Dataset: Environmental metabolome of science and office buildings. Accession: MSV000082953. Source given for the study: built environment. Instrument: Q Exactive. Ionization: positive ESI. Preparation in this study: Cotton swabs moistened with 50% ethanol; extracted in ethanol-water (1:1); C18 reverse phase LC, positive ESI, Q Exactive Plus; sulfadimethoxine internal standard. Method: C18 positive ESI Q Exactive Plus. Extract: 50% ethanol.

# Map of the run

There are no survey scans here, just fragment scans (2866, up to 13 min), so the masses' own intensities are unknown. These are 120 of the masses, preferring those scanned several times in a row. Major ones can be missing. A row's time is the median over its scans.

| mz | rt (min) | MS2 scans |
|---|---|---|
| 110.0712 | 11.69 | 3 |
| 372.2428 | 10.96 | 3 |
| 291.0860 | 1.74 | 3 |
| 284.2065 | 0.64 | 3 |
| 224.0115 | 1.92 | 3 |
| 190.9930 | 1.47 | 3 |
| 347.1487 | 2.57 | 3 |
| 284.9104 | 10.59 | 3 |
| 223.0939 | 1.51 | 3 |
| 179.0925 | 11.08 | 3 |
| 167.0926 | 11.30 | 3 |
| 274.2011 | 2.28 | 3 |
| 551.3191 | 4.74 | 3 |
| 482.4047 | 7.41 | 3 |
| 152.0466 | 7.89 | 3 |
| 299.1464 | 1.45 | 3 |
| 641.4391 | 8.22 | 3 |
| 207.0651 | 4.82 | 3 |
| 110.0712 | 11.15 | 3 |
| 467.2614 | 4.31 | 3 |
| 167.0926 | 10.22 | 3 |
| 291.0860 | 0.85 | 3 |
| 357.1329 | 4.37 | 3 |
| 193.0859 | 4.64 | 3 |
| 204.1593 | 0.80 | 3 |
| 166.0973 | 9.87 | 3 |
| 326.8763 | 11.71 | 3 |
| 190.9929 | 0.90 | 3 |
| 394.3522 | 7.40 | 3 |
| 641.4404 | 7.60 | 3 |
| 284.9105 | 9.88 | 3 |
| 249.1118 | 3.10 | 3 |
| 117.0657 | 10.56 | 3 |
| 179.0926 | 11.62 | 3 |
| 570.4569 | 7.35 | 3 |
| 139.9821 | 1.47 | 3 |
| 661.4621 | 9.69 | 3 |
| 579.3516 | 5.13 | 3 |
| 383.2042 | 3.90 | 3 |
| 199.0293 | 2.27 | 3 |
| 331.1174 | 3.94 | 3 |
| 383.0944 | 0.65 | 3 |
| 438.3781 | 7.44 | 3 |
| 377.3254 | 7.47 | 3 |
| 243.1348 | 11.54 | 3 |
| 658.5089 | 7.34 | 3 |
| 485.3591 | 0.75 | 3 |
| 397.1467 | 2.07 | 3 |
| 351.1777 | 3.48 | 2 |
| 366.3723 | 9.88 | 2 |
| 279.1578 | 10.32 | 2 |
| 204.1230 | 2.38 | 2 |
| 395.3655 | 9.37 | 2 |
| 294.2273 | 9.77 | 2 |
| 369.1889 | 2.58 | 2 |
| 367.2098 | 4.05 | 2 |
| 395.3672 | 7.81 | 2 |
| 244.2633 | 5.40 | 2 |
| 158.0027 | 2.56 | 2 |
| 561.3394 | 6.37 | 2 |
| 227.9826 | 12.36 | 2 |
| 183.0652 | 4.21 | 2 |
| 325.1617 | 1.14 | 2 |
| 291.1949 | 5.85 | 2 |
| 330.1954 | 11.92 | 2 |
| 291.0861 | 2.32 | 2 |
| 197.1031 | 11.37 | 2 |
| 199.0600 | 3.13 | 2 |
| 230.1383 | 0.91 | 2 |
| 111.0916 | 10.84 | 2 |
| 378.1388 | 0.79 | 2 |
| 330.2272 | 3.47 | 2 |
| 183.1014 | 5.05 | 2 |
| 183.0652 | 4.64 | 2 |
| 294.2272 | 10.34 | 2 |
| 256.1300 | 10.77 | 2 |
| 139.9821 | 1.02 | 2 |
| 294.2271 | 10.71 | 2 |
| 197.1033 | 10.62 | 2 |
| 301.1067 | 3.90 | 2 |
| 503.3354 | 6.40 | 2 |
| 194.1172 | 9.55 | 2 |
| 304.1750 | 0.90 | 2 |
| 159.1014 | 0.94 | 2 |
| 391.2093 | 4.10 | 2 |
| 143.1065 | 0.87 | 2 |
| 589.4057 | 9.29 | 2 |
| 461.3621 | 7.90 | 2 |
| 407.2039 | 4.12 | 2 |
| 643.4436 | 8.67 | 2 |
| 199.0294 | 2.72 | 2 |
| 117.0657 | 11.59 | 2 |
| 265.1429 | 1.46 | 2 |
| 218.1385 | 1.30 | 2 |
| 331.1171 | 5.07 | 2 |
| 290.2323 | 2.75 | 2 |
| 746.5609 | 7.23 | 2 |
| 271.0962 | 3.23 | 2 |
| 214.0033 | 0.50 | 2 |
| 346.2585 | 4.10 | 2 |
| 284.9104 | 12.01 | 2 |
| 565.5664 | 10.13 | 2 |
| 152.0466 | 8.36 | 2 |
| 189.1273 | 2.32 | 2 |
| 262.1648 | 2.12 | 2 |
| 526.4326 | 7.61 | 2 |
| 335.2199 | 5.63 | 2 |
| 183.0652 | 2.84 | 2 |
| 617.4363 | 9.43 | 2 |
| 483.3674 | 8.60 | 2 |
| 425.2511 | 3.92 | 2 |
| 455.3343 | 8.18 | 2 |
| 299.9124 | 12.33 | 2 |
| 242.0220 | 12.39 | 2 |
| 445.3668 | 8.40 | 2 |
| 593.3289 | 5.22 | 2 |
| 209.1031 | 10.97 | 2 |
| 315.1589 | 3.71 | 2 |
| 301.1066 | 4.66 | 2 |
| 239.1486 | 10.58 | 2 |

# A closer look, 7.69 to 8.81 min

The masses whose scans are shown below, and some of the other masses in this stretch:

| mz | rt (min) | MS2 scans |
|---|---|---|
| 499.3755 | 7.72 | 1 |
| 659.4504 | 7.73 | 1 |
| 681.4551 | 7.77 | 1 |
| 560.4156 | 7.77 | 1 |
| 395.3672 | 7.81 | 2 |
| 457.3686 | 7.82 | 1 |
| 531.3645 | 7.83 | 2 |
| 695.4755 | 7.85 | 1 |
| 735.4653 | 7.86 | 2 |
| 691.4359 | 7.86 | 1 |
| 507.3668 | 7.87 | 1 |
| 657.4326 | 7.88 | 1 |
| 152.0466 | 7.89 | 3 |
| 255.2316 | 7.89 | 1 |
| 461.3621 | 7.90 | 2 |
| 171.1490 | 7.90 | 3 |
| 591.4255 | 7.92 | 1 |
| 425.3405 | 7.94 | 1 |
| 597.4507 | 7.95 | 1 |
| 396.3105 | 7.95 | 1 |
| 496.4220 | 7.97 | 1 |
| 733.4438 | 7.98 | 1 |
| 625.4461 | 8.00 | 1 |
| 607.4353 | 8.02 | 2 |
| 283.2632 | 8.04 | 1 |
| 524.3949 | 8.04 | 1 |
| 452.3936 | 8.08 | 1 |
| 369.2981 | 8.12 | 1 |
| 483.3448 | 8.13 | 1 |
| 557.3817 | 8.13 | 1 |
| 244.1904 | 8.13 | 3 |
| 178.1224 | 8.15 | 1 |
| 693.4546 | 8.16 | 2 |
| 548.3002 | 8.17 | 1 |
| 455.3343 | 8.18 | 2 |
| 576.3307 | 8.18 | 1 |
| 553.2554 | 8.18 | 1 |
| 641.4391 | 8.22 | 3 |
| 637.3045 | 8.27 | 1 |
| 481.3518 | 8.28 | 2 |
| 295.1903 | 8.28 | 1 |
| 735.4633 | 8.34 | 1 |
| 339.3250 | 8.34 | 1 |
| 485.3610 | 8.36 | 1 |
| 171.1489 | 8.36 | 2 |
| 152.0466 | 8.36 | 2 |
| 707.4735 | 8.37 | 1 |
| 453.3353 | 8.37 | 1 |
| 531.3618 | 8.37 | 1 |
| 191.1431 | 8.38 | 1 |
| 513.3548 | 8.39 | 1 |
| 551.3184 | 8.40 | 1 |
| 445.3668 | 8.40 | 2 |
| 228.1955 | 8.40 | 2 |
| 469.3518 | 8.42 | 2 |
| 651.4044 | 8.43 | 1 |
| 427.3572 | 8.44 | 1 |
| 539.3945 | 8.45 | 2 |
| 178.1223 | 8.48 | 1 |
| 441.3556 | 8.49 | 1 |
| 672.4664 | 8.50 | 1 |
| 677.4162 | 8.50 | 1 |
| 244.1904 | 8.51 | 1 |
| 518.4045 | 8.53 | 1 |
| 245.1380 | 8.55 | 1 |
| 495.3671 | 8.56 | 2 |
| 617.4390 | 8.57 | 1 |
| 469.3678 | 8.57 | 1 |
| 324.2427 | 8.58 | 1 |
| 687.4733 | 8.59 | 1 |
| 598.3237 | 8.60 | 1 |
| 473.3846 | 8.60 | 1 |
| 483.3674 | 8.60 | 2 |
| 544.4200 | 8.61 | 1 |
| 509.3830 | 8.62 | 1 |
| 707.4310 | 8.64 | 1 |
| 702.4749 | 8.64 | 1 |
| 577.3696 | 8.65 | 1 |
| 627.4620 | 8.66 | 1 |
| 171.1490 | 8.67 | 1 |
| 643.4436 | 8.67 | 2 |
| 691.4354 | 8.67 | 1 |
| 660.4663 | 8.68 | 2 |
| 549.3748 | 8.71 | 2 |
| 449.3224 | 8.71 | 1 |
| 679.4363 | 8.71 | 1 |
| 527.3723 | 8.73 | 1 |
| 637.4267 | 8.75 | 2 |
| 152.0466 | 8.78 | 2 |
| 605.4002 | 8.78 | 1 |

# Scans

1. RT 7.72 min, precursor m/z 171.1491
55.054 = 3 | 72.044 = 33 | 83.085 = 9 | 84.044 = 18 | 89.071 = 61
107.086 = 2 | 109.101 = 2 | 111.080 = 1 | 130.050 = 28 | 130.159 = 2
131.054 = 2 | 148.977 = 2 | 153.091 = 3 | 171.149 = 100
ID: Likely formula C9H18N2O ([M+H]+, ion C9H19N2O+). (p = 0.92).
Ranked candidates for C9H18N2O [M+H]+:
- 0.14 3-Cyclohexyl-1,1-dimethylurea, CN(C)C(=O)NC1CCCCC1
- 0.86 other
Peaks:
- m/z 55.054 C4H7+ (C5H12N2O lost)
- m/z 72.044 C3H6NO+ (C6H13N lost)
- m/z 83.085 C6H11+ (C3H8N2O lost)
- m/z 84.044 C4H6NO+ (C5H13N lost)
- m/z 89.071 C3H9N2O+ (C6H10 lost)
- m/z 171.149 C9H19N2O+ precursor

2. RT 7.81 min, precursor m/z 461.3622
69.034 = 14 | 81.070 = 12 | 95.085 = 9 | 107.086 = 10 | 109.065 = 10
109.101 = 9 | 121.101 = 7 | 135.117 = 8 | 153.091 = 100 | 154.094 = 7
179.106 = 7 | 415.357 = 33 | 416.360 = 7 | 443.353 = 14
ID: The ion is C29H49O4+. (p = 0.99).
Peaks:
- m/z 69.034 C4H5O+
- m/z 81.070 C6H9+
- m/z 95.085 C7H11+
- m/z 107.086 C8H11+
- m/z 109.065 C7H9O+
- m/z 109.101 C8H13+
- m/z 135.117 C10H15+
- m/z 153.091 C9H13O2+
- m/z 179.106 C11H15O2+
- m/z 415.357 C28H47O2+ (CH2O2 lost)
- m/z 443.353 C29H47O3+ (H2O lost)

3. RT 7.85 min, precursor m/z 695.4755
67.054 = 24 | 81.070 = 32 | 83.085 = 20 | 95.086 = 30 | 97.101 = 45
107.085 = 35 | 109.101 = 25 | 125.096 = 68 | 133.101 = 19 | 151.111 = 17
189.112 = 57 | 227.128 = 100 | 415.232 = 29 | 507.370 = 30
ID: Small ions: 151.111 C10H15O+, 133.101 C10H13+, 109.101 C8H13+, 107.085 C8H11+, 97.101 C7H13+, 95.086 C7H11+, 83.085 C6H11+, 81.070 C6H9+, 67.054 C5H7+. No confident formula. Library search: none.

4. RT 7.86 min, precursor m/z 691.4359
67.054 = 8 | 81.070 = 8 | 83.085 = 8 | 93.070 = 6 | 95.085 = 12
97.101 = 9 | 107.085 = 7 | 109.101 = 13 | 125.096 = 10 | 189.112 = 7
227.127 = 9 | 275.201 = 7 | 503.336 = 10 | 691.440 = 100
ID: Small ions: 109.101 C8H13+, 107.085 C8H11+, 97.101 C7H13+, 95.085 C7H11+, 93.070 C7H9+, 83.085 C6H11+, 81.070 C6H9+, 67.054 C5H7+. Tentative formulas, best first: C34H63N2O12+ 0.19; C37H64NaO10+ 0.13. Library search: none.

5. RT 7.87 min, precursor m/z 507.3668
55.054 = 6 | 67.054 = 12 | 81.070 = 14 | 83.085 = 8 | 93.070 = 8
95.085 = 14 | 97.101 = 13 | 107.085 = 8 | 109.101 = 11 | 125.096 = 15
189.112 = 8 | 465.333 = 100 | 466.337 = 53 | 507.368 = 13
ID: Tentative composition C30H51O6+. This scan alone may not settle the call. Much of the strong signal is not assigned to this ion.

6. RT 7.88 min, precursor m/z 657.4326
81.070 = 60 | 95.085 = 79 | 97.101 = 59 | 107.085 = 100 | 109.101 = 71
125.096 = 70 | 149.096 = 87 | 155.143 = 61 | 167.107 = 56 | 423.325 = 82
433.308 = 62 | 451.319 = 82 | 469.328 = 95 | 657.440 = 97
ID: Small ions: 155.143 C10H19O+, 149.096 C10H13O+, 109.101 C8H13+, 107.085 C8H11+, 97.101 C7H13+, 95.085 C7H11+, 81.070 C6H9+. Tentative formulas, best first: C37H62NaO8+ 0.22. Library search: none.

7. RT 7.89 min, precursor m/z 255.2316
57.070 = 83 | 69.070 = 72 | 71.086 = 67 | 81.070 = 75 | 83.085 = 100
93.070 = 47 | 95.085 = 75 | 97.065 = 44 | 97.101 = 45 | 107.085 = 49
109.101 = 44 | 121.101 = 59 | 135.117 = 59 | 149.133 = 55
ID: The ion is C16H31O2+. (p = 1.00). Likely class: Fatty Acyls.
Peaks:
- m/z 57.070 C4H9+ (C12H22O2 lost)
- m/z 69.070 C5H9+ (C11H22O2 lost)
- m/z 71.086 C5H11+ (C11H20O2 lost)
- m/z 81.070 C6H9+ (C10H22O2 lost)
- m/z 83.085 C6H11+ (C10H20O2 lost)
- m/z 93.070 C7H9+
- m/z 95.085 C7H11+ (C9H20O2 lost)
- m/z 97.065 C6H9O+ (C10H22O lost)
- m/z 97.101 C7H13+ (C9H18O2 lost)
- m/z 107.085 C8H11+
- m/z 109.101 C8H13+ (C8H18O2 lost)
- m/z 135.117 C10H15+

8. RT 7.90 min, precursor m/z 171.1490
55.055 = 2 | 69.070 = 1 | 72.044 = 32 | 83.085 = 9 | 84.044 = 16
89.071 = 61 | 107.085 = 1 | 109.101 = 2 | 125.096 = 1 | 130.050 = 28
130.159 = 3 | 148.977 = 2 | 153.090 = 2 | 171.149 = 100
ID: Likely formula C9H18N2O ([M+H]+, ion C9H19N2O+). (p = 0.93).
Ranked candidates for C9H18N2O [M+H]+:
- 0.14 3-Cyclohexyl-1,1-dimethylurea, CN(C)C(=O)NC1CCCCC1
- 0.86 other
Peaks:
- m/z 72.044 C3H6NO+ (C6H13N lost)
- m/z 83.085 C6H11+ (C3H8N2O lost)
- m/z 84.044 C4H6NO+ (C5H13N lost)
- m/z 89.071 C3H9N2O+ (C6H10 lost)
- m/z 171.149 C9H19N2O+ precursor

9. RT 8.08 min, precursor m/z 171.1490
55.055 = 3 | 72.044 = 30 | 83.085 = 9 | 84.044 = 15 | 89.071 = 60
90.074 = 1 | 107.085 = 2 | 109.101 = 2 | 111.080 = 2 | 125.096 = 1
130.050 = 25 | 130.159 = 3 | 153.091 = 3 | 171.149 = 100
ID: Likely formula C9H18N2O ([M+H]+, ion C9H19N2O+). (p = 0.92).
Ranked candidates for C9H18N2O [M+H]+:
- 0.14 3-Cyclohexyl-1,1-dimethylurea, CN(C)C(=O)NC1CCCCC1
- 0.86 other
Peaks:
- m/z 55.055 C4H7+ (C5H12N2O lost)
- m/z 72.044 C3H6NO+ (C6H13N lost)
- m/z 83.085 C6H11+ (C3H8N2O lost)
- m/z 84.044 C4H6NO+ (C5H13N lost)
- m/z 89.071 C3H9N2O+ (C6H10 lost)
- m/z 171.149 C9H19N2O+ precursor

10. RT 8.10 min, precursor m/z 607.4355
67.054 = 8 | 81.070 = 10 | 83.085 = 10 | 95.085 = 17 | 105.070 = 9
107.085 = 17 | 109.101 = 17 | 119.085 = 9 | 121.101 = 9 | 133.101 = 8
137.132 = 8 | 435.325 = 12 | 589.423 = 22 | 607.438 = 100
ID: Formula only (level 4): C39H58O5, [M+H]+.
Peaks:
- m/z 67.054 C5H7+
- m/z 81.070 C6H9+
- m/z 83.085 C6H11+
- m/z 95.085 C7H11+
- m/z 105.070 C8H9+
- m/z 107.085 C8H11+
- m/z 109.101 C8H13+
- m/z 119.085 C9H11+
- m/z 133.101 C10H13+
- m/z 137.132 C10H17+
- m/z 435.325 C30H43O2+ (C9H16O3 lost)
- m/z 589.423 C39H57O4+ (H2O lost)
- m/z 607.438 C39H59O5+ precursor

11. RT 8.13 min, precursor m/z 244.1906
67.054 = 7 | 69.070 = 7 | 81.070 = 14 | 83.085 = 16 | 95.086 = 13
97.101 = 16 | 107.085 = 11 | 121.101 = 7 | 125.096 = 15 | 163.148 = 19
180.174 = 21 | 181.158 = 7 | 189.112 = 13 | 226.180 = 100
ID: Likely formula C13H25NO3 ([M+H]+, ion C13H26NO3+). (p = 0.96).
Ranked candidates for C13H25NO3 [M+H]+:
- 0.21 13-amino-13-oxotridecanoic acid, NC(=O)CCCCCCCCCCCC(=O)O (in silico)
- 0.79 other
Peaks:
- m/z 67.054 C5H7+ (C8H19NO3 lost)
- m/z 69.070 C5H9+ (C8H17NO3 lost)
- m/z 81.070 C6H9+ (C7H17NO3 lost)
- m/z 83.085 C6H11+ (C7H15NO3 lost)
- m/z 95.086 C7H11+ (C6H15NO3 lost)
- m/z 97.101 C7H13+ (C6H13NO3 lost)
- m/z 107.085 C8H11+
- m/z 163.148 C12H19+
- m/z 180.174 C12H22N+ (CH2O2 + H2O lost)
- m/z 181.158 C12H21O+ (CH5NO2 lost)
- m/z 226.180 C13H24NO2+ (H2O lost)

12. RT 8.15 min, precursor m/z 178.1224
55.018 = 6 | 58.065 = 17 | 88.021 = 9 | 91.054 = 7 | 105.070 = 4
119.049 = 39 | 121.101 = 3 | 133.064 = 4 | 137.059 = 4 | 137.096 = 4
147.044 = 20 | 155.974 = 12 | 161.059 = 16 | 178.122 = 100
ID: The ion is C11H16NO+. (p = 0.94).
Ranked candidates for C11H16NO [M]+:
- 0.29 trimethyl(phenacyl)azanium, C[N+](C)(C)CC(=O)c1ccccc1
- 0.06 (2-formylphenyl)methyl-trimethylazanium, C[N+](C)(C)Cc1ccccc1C=O
- 0.65 other
Peaks:
- m/z 55.018 C3H3O+ (C8H13N lost)
- m/z 58.065 C3H8N+ (C8H8O lost)
- m/z 91.054 C7H7+ (C4H9NO lost)
- m/z 105.070 C8H9+ (C3H7NO lost)
- m/z 119.049 C8H7O+ (C3H9N lost)
- m/z 133.064 C9H9O+ (C2H7N lost)
- m/z 137.096 C9H13O+ (C2H3N lost)
- m/z 178.122 C11H16NO+ precursor

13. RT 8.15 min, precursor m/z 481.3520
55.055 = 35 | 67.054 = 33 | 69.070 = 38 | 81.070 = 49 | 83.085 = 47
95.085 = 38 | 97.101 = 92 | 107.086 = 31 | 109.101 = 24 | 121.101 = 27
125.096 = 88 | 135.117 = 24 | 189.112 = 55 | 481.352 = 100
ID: Tentative composition C28H49O6+. (p = 0.81).
Peaks:
- m/z 55.055 C4H7+
- m/z 67.054 C5H7+
- m/z 69.070 C5H9+
- m/z 81.070 C6H9+
- m/z 83.085 C6H11+
- m/z 95.085 C7H11+
- m/z 97.101 C7H13+
- m/z 107.086 C8H11+
- m/z 109.101 C8H13+
- m/z 135.117 C10H15+
- m/z 189.112 C9H17O4+
- m/z 481.352 C28H49O6+ precursor

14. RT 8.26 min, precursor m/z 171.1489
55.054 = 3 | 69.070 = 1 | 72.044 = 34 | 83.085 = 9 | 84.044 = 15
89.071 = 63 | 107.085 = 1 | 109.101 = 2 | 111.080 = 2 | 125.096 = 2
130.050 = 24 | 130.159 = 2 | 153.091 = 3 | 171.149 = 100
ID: Likely formula C9H18N2O ([M+H]+, ion C9H19N2O+). (p = 0.93).
Ranked candidates for C9H18N2O [M+H]+:
- 0.14 3-Cyclohexyl-1,1-dimethylurea, CN(C)C(=O)NC1CCCCC1
- 0.86 other
Peaks:
- m/z 55.054 C4H7+ (C5H12N2O lost)
- m/z 72.044 C3H6NO+ (C6H13N lost)
- m/z 83.085 C6H11+ (C3H8N2O lost)
- m/z 84.044 C4H6NO+ (C5H13N lost)
- m/z 89.071 C3H9N2O+ (C6H10 lost)
- m/z 171.149 C9H19N2O+ precursor

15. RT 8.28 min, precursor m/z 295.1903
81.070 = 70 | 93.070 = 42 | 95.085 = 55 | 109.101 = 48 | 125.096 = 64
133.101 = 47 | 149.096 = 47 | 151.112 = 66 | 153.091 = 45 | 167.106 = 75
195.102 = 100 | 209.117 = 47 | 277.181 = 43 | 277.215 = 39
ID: The ion is C17H27O4+. (p = 1.00).
Peaks:
- m/z 81.070 C6H9+
- m/z 93.070 C7H9+
- m/z 95.085 C7H11+
- m/z 109.101 C8H13+ (C9H14O4 lost)
- m/z 133.101 C10H13+ (C7H14O4 lost)
- m/z 149.096 C10H13O+ (C7H14O3 lost)
- m/z 151.112 C10H15O+ (C7H12O3 lost)
- m/z 153.091 C9H13O2+ (C8H14O2 lost)
- m/z 167.106 C10H15O2+ (C7H12O2 lost)
- m/z 195.102 C11H15O3+ (C6H12O lost)
- m/z 209.117 C12H17O3+ (C5H10O lost)
- m/z 277.181 C17H25O3+ (H2O lost)

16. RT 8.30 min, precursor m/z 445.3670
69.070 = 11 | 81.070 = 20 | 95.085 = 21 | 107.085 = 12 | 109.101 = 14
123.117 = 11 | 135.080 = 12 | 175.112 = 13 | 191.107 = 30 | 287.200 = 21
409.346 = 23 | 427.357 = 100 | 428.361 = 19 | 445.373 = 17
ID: Likely formula C29H48O3 ([M+H]+, ion C29H49O3+). (p = 0.96).
Peaks:
- m/z 69.070 C5H9+
- m/z 81.070 C6H9+
- m/z 95.085 C7H11+
- m/z 107.085 C8H11+
- m/z 109.101 C8H13+
- m/z 123.117 C9H15+
- m/z 135.080 C9H11O+
- m/z 175.112 C12H15O+
- m/z 191.107 C12H15O2+
- m/z 287.200 C19H27O2+ (C10H22O lost)
- m/z 409.346 C29H45O+ (2 H2O lost)
- m/z 427.357 C29H47O2+ (H2O lost)

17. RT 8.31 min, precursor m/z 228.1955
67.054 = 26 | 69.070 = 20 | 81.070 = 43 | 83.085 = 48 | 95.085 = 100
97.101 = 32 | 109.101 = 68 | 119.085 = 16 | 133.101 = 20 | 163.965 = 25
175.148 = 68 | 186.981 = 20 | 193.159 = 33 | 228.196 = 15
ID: The ion is C13H26NO2+. (p = 1.00).
Peaks:
- m/z 67.054 C5H7+ (C8H19NO2 lost)
- m/z 69.070 C5H9+ (C8H17NO2 lost)
- m/z 81.070 C6H9+ (C7H17NO2 lost)
- m/z 83.085 C6H11+ (C7H15NO2 lost)
- m/z 95.085 C7H11+ (C6H15NO2 lost)
- m/z 97.101 C7H13+ (C6H13NO2 lost)
- m/z 109.101 C8H13+ (C5H13NO2 lost)
- m/z 119.085 C9H11+
- m/z 133.101 C10H13+
- m/z 175.148 C13H19+ (2 H2O + NH3 lost)
- m/z 193.159 C13H21O+ (H2O + NH3 lost)
- m/z 228.196 C13H26NO2+ precursor

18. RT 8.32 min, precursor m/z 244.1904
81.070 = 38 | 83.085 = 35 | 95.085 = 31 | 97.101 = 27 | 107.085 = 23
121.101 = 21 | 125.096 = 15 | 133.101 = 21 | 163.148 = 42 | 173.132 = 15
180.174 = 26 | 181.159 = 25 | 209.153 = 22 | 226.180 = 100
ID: The ion is C13H26NO3+. (p = 1.00).
Peaks:
- m/z 81.070 C6H9+ (C7H17NO3 lost)
- m/z 83.085 C6H11+ (C7H15NO3 lost)
- m/z 95.085 C7H11+ (C6H15NO3 lost)
- m/z 97.101 C7H13+ (C6H13NO3 lost)
- m/z 107.085 C8H11+
- m/z 133.101 C10H13+
- m/z 163.148 C12H19+
- m/z 173.132 C13H17+
- m/z 180.174 C12H22N+ (CH2O2 + H2O lost)
- m/z 181.159 C12H21O+ (CH5NO2 lost)
- m/z 209.153 C13H21O2+ (H2O + NH3 lost)
- m/z 226.180 C13H24NO2+ (H2O lost)

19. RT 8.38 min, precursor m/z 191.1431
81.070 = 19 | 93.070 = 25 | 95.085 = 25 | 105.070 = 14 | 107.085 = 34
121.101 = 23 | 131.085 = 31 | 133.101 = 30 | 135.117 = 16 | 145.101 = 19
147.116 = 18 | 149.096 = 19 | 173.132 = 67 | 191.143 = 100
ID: The ion is C13H19O+. (p = 1.00).
Peaks:
- m/z 81.070 C6H9+ (C7H10O lost)
- m/z 93.070 C7H9+ (C6H10O lost)
- m/z 95.085 C7H11+ (C6H8O lost)
- m/z 105.070 C8H9+ (C5H10O lost)
- m/z 107.085 C8H11+ (C5H8O lost)
- m/z 131.085 C10H11+ (C3H8O lost)
- m/z 133.101 C10H13+ (C3H6O lost)
- m/z 135.117 C10H15+ (C3H4O lost)
- m/z 145.101 C11H13+ (C2H6O lost)
- m/z 147.116 C11H15+ (C2H4O lost)
- m/z 149.096 C10H13O+ (C3H6 lost)
- m/z 173.132 C13H17+ (H2O lost)
- m/z 191.143 C13H19O+ precursor

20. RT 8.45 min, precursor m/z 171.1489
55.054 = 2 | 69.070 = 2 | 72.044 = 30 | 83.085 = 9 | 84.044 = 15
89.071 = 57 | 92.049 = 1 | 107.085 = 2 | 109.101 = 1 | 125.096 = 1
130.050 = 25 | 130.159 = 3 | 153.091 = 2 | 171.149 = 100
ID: Likely formula C9H18N2O ([M+H]+, ion C9H19N2O+). (p = 0.93).
Ranked candidates for C9H18N2O [M+H]+:
- 0.14 3-Cyclohexyl-1,1-dimethylurea, CN(C)C(=O)NC1CCCCC1
- 0.86 other
Peaks:
- m/z 55.054 C4H7+ (C5H12N2O lost)
- m/z 72.044 C3H6NO+ (C6H13N lost)
- m/z 83.085 C6H11+ (C3H8N2O lost)
- m/z 84.044 C4H6NO+ (C5H13N lost)
- m/z 89.071 C3H9N2O+ (C6H10 lost)
- m/z 171.149 C9H19N2O+ precursor

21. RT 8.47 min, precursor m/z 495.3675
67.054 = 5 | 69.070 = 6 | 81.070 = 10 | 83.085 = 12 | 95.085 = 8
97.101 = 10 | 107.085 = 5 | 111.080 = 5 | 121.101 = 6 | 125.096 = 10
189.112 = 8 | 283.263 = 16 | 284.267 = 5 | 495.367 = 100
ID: Ion C29H51O6+; neutral C29H50O6, RDBE 5; structure open.
Peaks:
- m/z 67.054 C5H7+
- m/z 69.070 C5H9+
- m/z 81.070 C6H9+
- m/z 83.085 C6H11+
- m/z 95.085 C7H11+
- m/z 97.101 C7H13+
- m/z 107.085 C8H11+
- m/z 111.080 C7H11O+
- m/z 189.112 C9H17O4+
- m/z 283.263 C18H35O2+
- m/z 495.367 C29H51O6+ precursor

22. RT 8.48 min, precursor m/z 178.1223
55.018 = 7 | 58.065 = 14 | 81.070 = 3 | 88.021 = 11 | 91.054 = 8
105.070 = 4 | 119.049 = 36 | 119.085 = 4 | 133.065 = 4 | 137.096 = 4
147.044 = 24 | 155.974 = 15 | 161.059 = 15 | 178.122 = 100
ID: The ion is C11H16NO+. (p = 0.94).
Ranked candidates for C11H16NO [M]+:
- 0.29 trimethyl(phenacyl)azanium, C[N+](C)(C)CC(=O)c1ccccc1
- 0.06 (2-formylphenyl)methyl-trimethylazanium, C[N+](C)(C)Cc1ccccc1C=O
- 0.65 other
Peaks:
- m/z 55.018 C3H3O+ (C8H13N lost)
- m/z 58.065 C3H8N+ (C8H8O lost)
- m/z 81.070 C6H9+ (C5H7NO lost)
- m/z 91.054 C7H7+ (C4H9NO lost)
- m/z 105.070 C8H9+ (C3H7NO lost)
- m/z 119.049 C8H7O+ (C3H9N lost)
- m/z 119.085 C9H11+ (C2H5NO lost)
- m/z 133.065 C9H9O+ (C2H7N lost)
- m/z 137.096 C9H13O+ (C2H3N lost)
- m/z 178.122 C11H16NO+ precursor

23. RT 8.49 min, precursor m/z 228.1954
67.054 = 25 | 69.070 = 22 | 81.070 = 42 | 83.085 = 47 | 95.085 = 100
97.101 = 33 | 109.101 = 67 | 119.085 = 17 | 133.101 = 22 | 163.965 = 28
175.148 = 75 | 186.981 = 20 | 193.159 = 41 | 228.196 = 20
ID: The ion is C13H26NO2+. (p = 1.00). Likely class: Fatty Acyls.
Peaks:
- m/z 67.054 C5H7+ (C8H19NO2 lost)
- m/z 69.070 C5H9+ (C8H17NO2 lost)
- m/z 81.070 C6H9+ (C7H17NO2 lost)
- m/z 83.085 C6H11+ (C7H15NO2 lost)
- m/z 95.085 C7H11+ (C6H15NO2 lost)
- m/z 97.101 C7H13+ (C6H13NO2 lost)
- m/z 109.101 C8H13+ (C5H13NO2 lost)
- m/z 119.085 C9H11+
- m/z 133.101 C10H13+
- m/z 175.148 C13H19+ (2 H2O + NH3 lost)
- m/z 193.159 C13H21O+ (H2O + NH3 lost)
- m/z 228.196 C13H26NO2+ precursor

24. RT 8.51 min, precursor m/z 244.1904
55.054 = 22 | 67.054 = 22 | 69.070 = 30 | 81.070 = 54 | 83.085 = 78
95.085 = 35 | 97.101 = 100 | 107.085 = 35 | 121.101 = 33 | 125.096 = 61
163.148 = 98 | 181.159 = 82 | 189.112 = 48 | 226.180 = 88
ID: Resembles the [M+H]+ spectrum of Brassylic acid (O=C(O)CCCCCCCCCCCC(=O)O, m/z 245.1747); the precursor differs by +HN -O. Formula C13H25NO3, [M+H]+. Suggests O replaced by NH (such as acid to amide). The scaffold is a hypothesis.
Peaks:
- m/z 55.054 C4H7+ (C9H19NO3 lost)
- m/z 67.054 C5H7+ (C8H19NO3 lost)
- m/z 69.070 C5H9+ (C8H17NO3 lost)
- m/z 81.070 C6H9+ (C7H17NO3 lost)
- m/z 83.085 C6H11+ (C7H15NO3 lost)
- m/z 95.085 C7H11+ (C6H15NO3 lost)
- m/z 97.101 C7H13+ (C6H13NO3 lost)
- m/z 107.085 C8H11+
- m/z 163.148 C12H19+
- m/z 181.159 C12H21O+ (CH5NO2 lost)
- m/z 226.180 C13H24NO2+ (H2O lost)

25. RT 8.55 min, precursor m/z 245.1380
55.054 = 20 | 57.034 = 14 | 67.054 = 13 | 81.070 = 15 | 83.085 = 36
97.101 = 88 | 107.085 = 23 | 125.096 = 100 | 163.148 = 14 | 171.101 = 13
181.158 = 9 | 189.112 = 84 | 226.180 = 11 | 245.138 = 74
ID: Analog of Diethyl 2-methyl-3-oxosuccinate (CCOC(=O)C(=O)C(C)C(=O)OCC); mass difference +42.0470, +C3H6. Likely C12H20O5, observed as [M+H]+. The formula is firmer than the structure.
Peaks:
- m/z 55.054 C4H7+ (C8H14O5 lost)
- m/z 57.034 C3H5O+ (C9H16O4 lost)
- m/z 67.054 C5H7+ (C7H14O5 lost)
- m/z 81.070 C6H9+ (C6H12O5 lost)
- m/z 83.085 C6H11+ (C6H10O5 lost)
- m/z 97.101 C7H13+ (C5H8O5 lost)
- m/z 107.085 C8H11+ (C4H10O5 lost)
- m/z 171.101 C9H15O3+ (C3H6O2 lost)
- m/z 189.112 C9H17O4+ (C3H4O lost)
- m/z 245.138 C12H21O5+ precursor

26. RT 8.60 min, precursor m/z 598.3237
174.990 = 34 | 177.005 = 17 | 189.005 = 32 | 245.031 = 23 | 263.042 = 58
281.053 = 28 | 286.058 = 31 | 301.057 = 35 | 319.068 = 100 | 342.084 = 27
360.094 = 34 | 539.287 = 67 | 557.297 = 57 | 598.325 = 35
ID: No confident formula. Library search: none.

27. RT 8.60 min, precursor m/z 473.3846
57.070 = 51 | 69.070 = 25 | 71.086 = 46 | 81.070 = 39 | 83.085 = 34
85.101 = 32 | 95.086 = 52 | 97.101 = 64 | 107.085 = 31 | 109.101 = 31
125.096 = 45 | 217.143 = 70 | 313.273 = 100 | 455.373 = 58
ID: Tentative composition C27H53O6+.
Peaks:
- m/z 57.070 C4H9+
- m/z 69.070 C5H9+
- m/z 71.086 C5H11+
- m/z 81.070 C6H9+
- m/z 83.085 C6H11+
- m/z 85.101 C6H13+
- m/z 95.086 C7H11+
- m/z 97.101 C7H13+
- m/z 107.085 C8H11+
- m/z 109.101 C8H13+
- m/z 217.143 C11H21O4+
- m/z 313.273 C19H37O3+ (C8H16O3 lost)
- m/z 455.373 C27H51O5+ (H2O lost)

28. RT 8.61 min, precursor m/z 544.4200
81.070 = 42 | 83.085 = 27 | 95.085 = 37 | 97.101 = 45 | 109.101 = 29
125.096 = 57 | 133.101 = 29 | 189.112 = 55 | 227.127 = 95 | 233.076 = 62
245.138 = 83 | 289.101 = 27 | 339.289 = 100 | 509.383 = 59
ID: Tentative composition C30H58NO7+.
Peaks:
- m/z 81.070 C6H9+
- m/z 83.085 C6H11+
- m/z 95.085 C7H11+
- m/z 97.101 C7H13+
- m/z 109.101 C8H13+
- m/z 133.101 C10H13+
- m/z 189.112 C9H17O4+
- m/z 227.127 C12H19O4+
- m/z 245.138 C12H21O5+
- m/z 339.289 C21H39O3+
- m/z 509.383 C30H53O6+ (H2O + NH3 lost)

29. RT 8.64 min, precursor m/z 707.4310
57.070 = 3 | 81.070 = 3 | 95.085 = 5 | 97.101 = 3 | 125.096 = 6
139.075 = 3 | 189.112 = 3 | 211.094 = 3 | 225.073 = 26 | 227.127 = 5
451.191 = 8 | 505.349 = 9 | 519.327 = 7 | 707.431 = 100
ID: Tentative composition C37H64NaO11+.
Peaks:
- m/z 57.070 C4H9+
- m/z 81.070 C6H9+
- m/z 95.085 C7H11+
- m/z 97.101 C7H13+
- m/z 139.075 C8H11O2+
- m/z 189.112 C9H17O4+
- m/z 211.094 C9H16NaO4+
- m/z 225.073 C9H14NaO5+
- m/z 227.127 C12H19O4+
- m/z 505.349 C28H50NaO6+
- m/z 519.327 C28H48NaO7+ (C9H16O4 lost)
- m/z 707.431 C37H64NaO11+ precursor

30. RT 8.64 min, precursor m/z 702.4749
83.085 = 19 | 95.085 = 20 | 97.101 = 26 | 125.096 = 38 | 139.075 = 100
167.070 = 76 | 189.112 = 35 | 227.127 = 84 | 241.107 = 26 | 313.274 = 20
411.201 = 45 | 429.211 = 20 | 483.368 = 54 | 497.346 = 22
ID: Tentative composition C37H68NO11+.
Peaks:
- m/z 83.085 C6H11+
- m/z 95.085 C7H11+
- m/z 97.101 C7H13+
- m/z 139.075 C8H11O2+
- m/z 167.070 C9H11O3+
- m/z 189.112 C9H17O4+
- m/z 227.127 C12H19O4+
- m/z 241.107 C12H17O5+
- m/z 313.274 C19H37O3+
- m/z 429.211 C21H33O9+
- m/z 483.368 C28H51O6+
- m/z 497.346 C28H49O7+

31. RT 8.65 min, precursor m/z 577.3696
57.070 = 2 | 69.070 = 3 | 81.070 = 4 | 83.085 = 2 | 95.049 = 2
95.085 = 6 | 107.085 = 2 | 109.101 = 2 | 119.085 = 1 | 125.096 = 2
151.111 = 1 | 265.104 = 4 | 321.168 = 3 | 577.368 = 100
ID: Tentative composition C31H54NaO8+.
Peaks:
- m/z 57.070 C4H9+
- m/z 69.070 C5H9+
- m/z 81.070 C6H9+
- m/z 83.085 C6H11+
- m/z 95.049 C6H7O+
- m/z 95.085 C7H11+
- m/z 107.085 C8H11+
- m/z 109.101 C8H13+
- m/z 119.085 C9H11+
- m/z 151.111 C10H15O+
- m/z 265.104 C12H18NaO5+
- m/z 321.168 C16H26NaO5+
- m/z 577.368 C31H54NaO8+ precursor

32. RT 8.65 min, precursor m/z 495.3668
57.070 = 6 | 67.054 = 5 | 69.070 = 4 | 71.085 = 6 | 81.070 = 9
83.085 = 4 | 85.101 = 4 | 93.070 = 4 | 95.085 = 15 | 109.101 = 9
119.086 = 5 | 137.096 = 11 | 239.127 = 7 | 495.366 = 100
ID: Tentative composition C27H52NaO6+.
Peaks:
- m/z 57.070 C4H9+
- m/z 67.054 C5H7+
- m/z 69.070 C5H9+
- m/z 71.085 C5H11+
- m/z 81.070 C6H9+
- m/z 83.085 C6H11+
- m/z 85.101 C6H13+
- m/z 93.070 C7H9+
- m/z 95.085 C7H11+
- m/z 109.101 C8H13+
- m/z 119.086 C9H11+
- m/z 137.096 C9H13O+
- m/z 239.127 C13H19O4+
- m/z 495.366 C27H52NaO6+ precursor

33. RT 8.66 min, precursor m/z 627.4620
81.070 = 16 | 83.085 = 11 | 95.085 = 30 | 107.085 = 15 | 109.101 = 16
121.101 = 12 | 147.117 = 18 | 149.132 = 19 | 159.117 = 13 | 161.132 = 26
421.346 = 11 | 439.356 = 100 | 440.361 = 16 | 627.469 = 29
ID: Likely formula C39H62O6 ([M+H]+, ion C39H63O6+). This scan alone may not settle the call. (p = 0.82).
Ranked candidates for C39H62O6 [M+H]+:
- 0.06 C=C(C)C1CCC2(C(=O)OCC)CCC3(C)C(CCC4C5(C)CCC(OC(=O)CC(C)(C)CC(=O)O)C(C)(C)C5CCC43C)C12
- 0.05 C=C(C)C1CCC2(C(=O)OCCC)CCC3(C)C(CCC4C5(C)CCC(OC(=O)CC(C)(C)C(=O)O)C(C)(C)C5CCC43C)C12
- 0.03 CC1(C)CCC2(C(=O)O)CCC3(C)C(=CCC4C5(C)CCC(OC(=O)CCCCCCCC(=O)O)C(C)(C)C5CCC43C)C2C1 (in silico)
- 0.86 other
Peaks:
- m/z 81.070 C6H9+
- m/z 83.085 C6H11+
- m/z 95.085 C7H11+
- m/z 107.085 C8H11+
- m/z 109.101 C8H13+
- m/z 147.117 C11H15+
- m/z 149.132 C11H17+
- m/z 159.117 C12H15+
- m/z 161.132 C12H17+
- m/z 421.346 C30H45O+
- m/z 439.356 C30H47O2+ (C9H16O4 lost)
- m/z 627.469 C39H63O6+ precursor

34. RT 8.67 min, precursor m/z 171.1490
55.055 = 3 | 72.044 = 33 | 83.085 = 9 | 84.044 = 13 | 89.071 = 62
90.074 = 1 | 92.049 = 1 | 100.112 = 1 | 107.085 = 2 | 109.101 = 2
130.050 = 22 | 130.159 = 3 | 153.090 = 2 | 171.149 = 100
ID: Likely formula C9H18N2O ([M+H]+, ion C9H19N2O+). (p = 0.93).
Ranked candidates for C9H18N2O [M+H]+:
- 0.14 3-Cyclohexyl-1,1-dimethylurea, CN(C)C(=O)NC1CCCCC1
- 0.86 other
Peaks:
- m/z 55.055 C4H7+ (C5H12N2O lost)
- m/z 72.044 C3H6NO+ (C6H13N lost)
- m/z 83.085 C6H11+ (C3H8N2O lost)
- m/z 84.044 C4H6NO+ (C5H13N lost)
- m/z 89.071 C3H9N2O+ (C6H10 lost)
- m/z 171.149 C9H19N2O+ precursor

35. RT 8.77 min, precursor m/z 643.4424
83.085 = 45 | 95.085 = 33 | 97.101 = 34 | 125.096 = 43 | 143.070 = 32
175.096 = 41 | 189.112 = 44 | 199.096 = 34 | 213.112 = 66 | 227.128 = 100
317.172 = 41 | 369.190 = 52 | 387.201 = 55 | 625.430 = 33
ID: Tentative composition C35H63O10+.
Peaks:
- m/z 83.085 C6H11+
- m/z 95.085 C7H11+
- m/z 97.101 C7H13+
- m/z 143.070 C7H11O3+
- m/z 175.096 C8H15O4+
- m/z 189.112 C9H17O4+
- m/z 199.096 C10H15O4+
- m/z 213.112 C11H17O4+
- m/z 227.128 C12H19O4+
- m/z 369.190 C19H29O7+
- m/z 387.201 C19H31O8+
- m/z 625.430 C35H61O9+ (H2O lost)

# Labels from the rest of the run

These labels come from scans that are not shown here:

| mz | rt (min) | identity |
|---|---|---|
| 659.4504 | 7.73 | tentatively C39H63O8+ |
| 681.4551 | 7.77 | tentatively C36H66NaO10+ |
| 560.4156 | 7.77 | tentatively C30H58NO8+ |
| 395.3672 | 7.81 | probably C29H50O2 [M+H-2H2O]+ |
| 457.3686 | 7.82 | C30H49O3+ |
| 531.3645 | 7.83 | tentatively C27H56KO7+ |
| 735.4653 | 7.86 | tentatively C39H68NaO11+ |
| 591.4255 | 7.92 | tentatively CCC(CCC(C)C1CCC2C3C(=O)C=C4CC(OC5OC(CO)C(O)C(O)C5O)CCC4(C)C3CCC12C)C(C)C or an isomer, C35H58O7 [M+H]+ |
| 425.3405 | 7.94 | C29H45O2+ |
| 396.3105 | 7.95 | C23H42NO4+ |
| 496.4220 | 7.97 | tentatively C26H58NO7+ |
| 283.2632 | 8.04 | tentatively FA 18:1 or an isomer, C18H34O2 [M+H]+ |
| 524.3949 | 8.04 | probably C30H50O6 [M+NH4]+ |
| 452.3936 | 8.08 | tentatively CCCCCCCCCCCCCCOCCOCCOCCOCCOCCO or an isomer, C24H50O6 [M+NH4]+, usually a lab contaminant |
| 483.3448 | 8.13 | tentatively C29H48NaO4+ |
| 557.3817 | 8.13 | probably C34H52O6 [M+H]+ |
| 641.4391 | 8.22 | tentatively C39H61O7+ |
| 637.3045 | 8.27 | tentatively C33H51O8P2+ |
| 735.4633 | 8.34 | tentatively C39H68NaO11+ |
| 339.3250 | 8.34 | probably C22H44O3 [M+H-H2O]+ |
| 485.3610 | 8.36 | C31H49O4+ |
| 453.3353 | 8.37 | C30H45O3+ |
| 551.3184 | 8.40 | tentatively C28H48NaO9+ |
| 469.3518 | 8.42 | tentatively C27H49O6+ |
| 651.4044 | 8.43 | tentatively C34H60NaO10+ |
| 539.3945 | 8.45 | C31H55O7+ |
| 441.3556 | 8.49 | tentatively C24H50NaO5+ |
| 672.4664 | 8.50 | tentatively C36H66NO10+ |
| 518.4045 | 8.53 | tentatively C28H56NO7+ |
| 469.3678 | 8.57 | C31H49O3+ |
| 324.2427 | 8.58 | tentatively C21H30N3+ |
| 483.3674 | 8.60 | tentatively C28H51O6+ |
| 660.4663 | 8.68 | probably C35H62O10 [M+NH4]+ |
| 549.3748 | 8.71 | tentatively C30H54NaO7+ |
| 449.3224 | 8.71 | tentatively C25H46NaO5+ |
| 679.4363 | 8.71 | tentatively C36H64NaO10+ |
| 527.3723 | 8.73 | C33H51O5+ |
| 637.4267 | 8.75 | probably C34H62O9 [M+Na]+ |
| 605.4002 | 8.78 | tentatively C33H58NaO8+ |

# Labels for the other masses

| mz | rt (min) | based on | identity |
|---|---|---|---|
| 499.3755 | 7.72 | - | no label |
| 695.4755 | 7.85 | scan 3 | no label |
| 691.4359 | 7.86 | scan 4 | no label |
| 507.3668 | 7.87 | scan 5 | tentatively C30H51O6+ (the spectrum may be mixed) |
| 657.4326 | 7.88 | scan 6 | no label |
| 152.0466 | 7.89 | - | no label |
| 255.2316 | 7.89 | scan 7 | C16H31O2+ |
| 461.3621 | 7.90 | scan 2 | C29H49O4+ |
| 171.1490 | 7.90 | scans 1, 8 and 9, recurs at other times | probably C9H18N2O [M+H]+ (perhaps background, or a peak's tail) |
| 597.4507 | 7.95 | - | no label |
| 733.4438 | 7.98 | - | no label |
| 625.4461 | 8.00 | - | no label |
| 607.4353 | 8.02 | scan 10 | probably C39H58O5 [M+H]+ |
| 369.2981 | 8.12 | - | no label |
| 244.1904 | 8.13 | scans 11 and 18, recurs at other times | probably C13H25NO3 [M+H]+ (perhaps background, or a peak's tail) |
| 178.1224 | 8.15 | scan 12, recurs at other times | C11H16NO+ (perhaps background, or a peak's tail) |
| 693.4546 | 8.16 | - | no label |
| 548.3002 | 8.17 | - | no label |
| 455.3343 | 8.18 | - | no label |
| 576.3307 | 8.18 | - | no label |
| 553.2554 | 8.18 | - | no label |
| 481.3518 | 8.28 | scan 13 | tentatively C28H49O6+ |
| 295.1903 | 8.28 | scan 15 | C17H27O4+ |
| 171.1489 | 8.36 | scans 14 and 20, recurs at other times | probably C9H18N2O [M+H]+ (perhaps background, or a peak's tail) |
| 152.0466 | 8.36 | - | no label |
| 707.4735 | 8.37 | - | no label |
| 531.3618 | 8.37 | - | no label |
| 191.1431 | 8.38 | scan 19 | C13H19O+ |
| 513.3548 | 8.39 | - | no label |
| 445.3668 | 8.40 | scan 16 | probably C29H48O3 [M+H]+ |
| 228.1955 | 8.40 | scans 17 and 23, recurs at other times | C13H26NO2+ (perhaps background, or a peak's tail) |
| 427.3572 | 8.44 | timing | probably [M+H-H2O]+ of the molecule that gives 445.3668 (C29H48O3) |
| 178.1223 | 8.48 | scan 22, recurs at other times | C11H16NO+ (perhaps background, or a peak's tail) |
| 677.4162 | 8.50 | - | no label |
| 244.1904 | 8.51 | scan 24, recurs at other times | probably C13H25NO3 [M+H]+ (perhaps background, or a peak's tail) |
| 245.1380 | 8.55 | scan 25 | probably C12H20O5 [M+H]+ |
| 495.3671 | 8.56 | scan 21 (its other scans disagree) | C29H51O6+ |
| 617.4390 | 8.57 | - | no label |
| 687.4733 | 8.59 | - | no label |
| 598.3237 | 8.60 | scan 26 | no label |
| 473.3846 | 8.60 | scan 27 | tentatively C27H53O6+ |
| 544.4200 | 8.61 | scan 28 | tentatively C30H58NO7+ |
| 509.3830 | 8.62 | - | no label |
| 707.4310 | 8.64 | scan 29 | tentatively C37H64NaO11+ |
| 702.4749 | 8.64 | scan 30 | tentatively C37H68NO11+ |
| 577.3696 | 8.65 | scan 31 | tentatively C31H54NaO8+ |
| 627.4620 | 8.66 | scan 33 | probably C39H62O6 [M+H]+ |
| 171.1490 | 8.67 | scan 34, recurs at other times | probably C9H18N2O [M+H]+ (perhaps background, or a peak's tail) |
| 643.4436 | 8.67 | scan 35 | tentatively C35H63O10+ |
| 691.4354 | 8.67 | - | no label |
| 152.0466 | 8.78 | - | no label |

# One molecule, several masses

- At 8.40 min, 2 masses probably come from one molecule, C29H48O3: 445.3668 [M+H]+ and 427.3572 [M+H-H2O]+.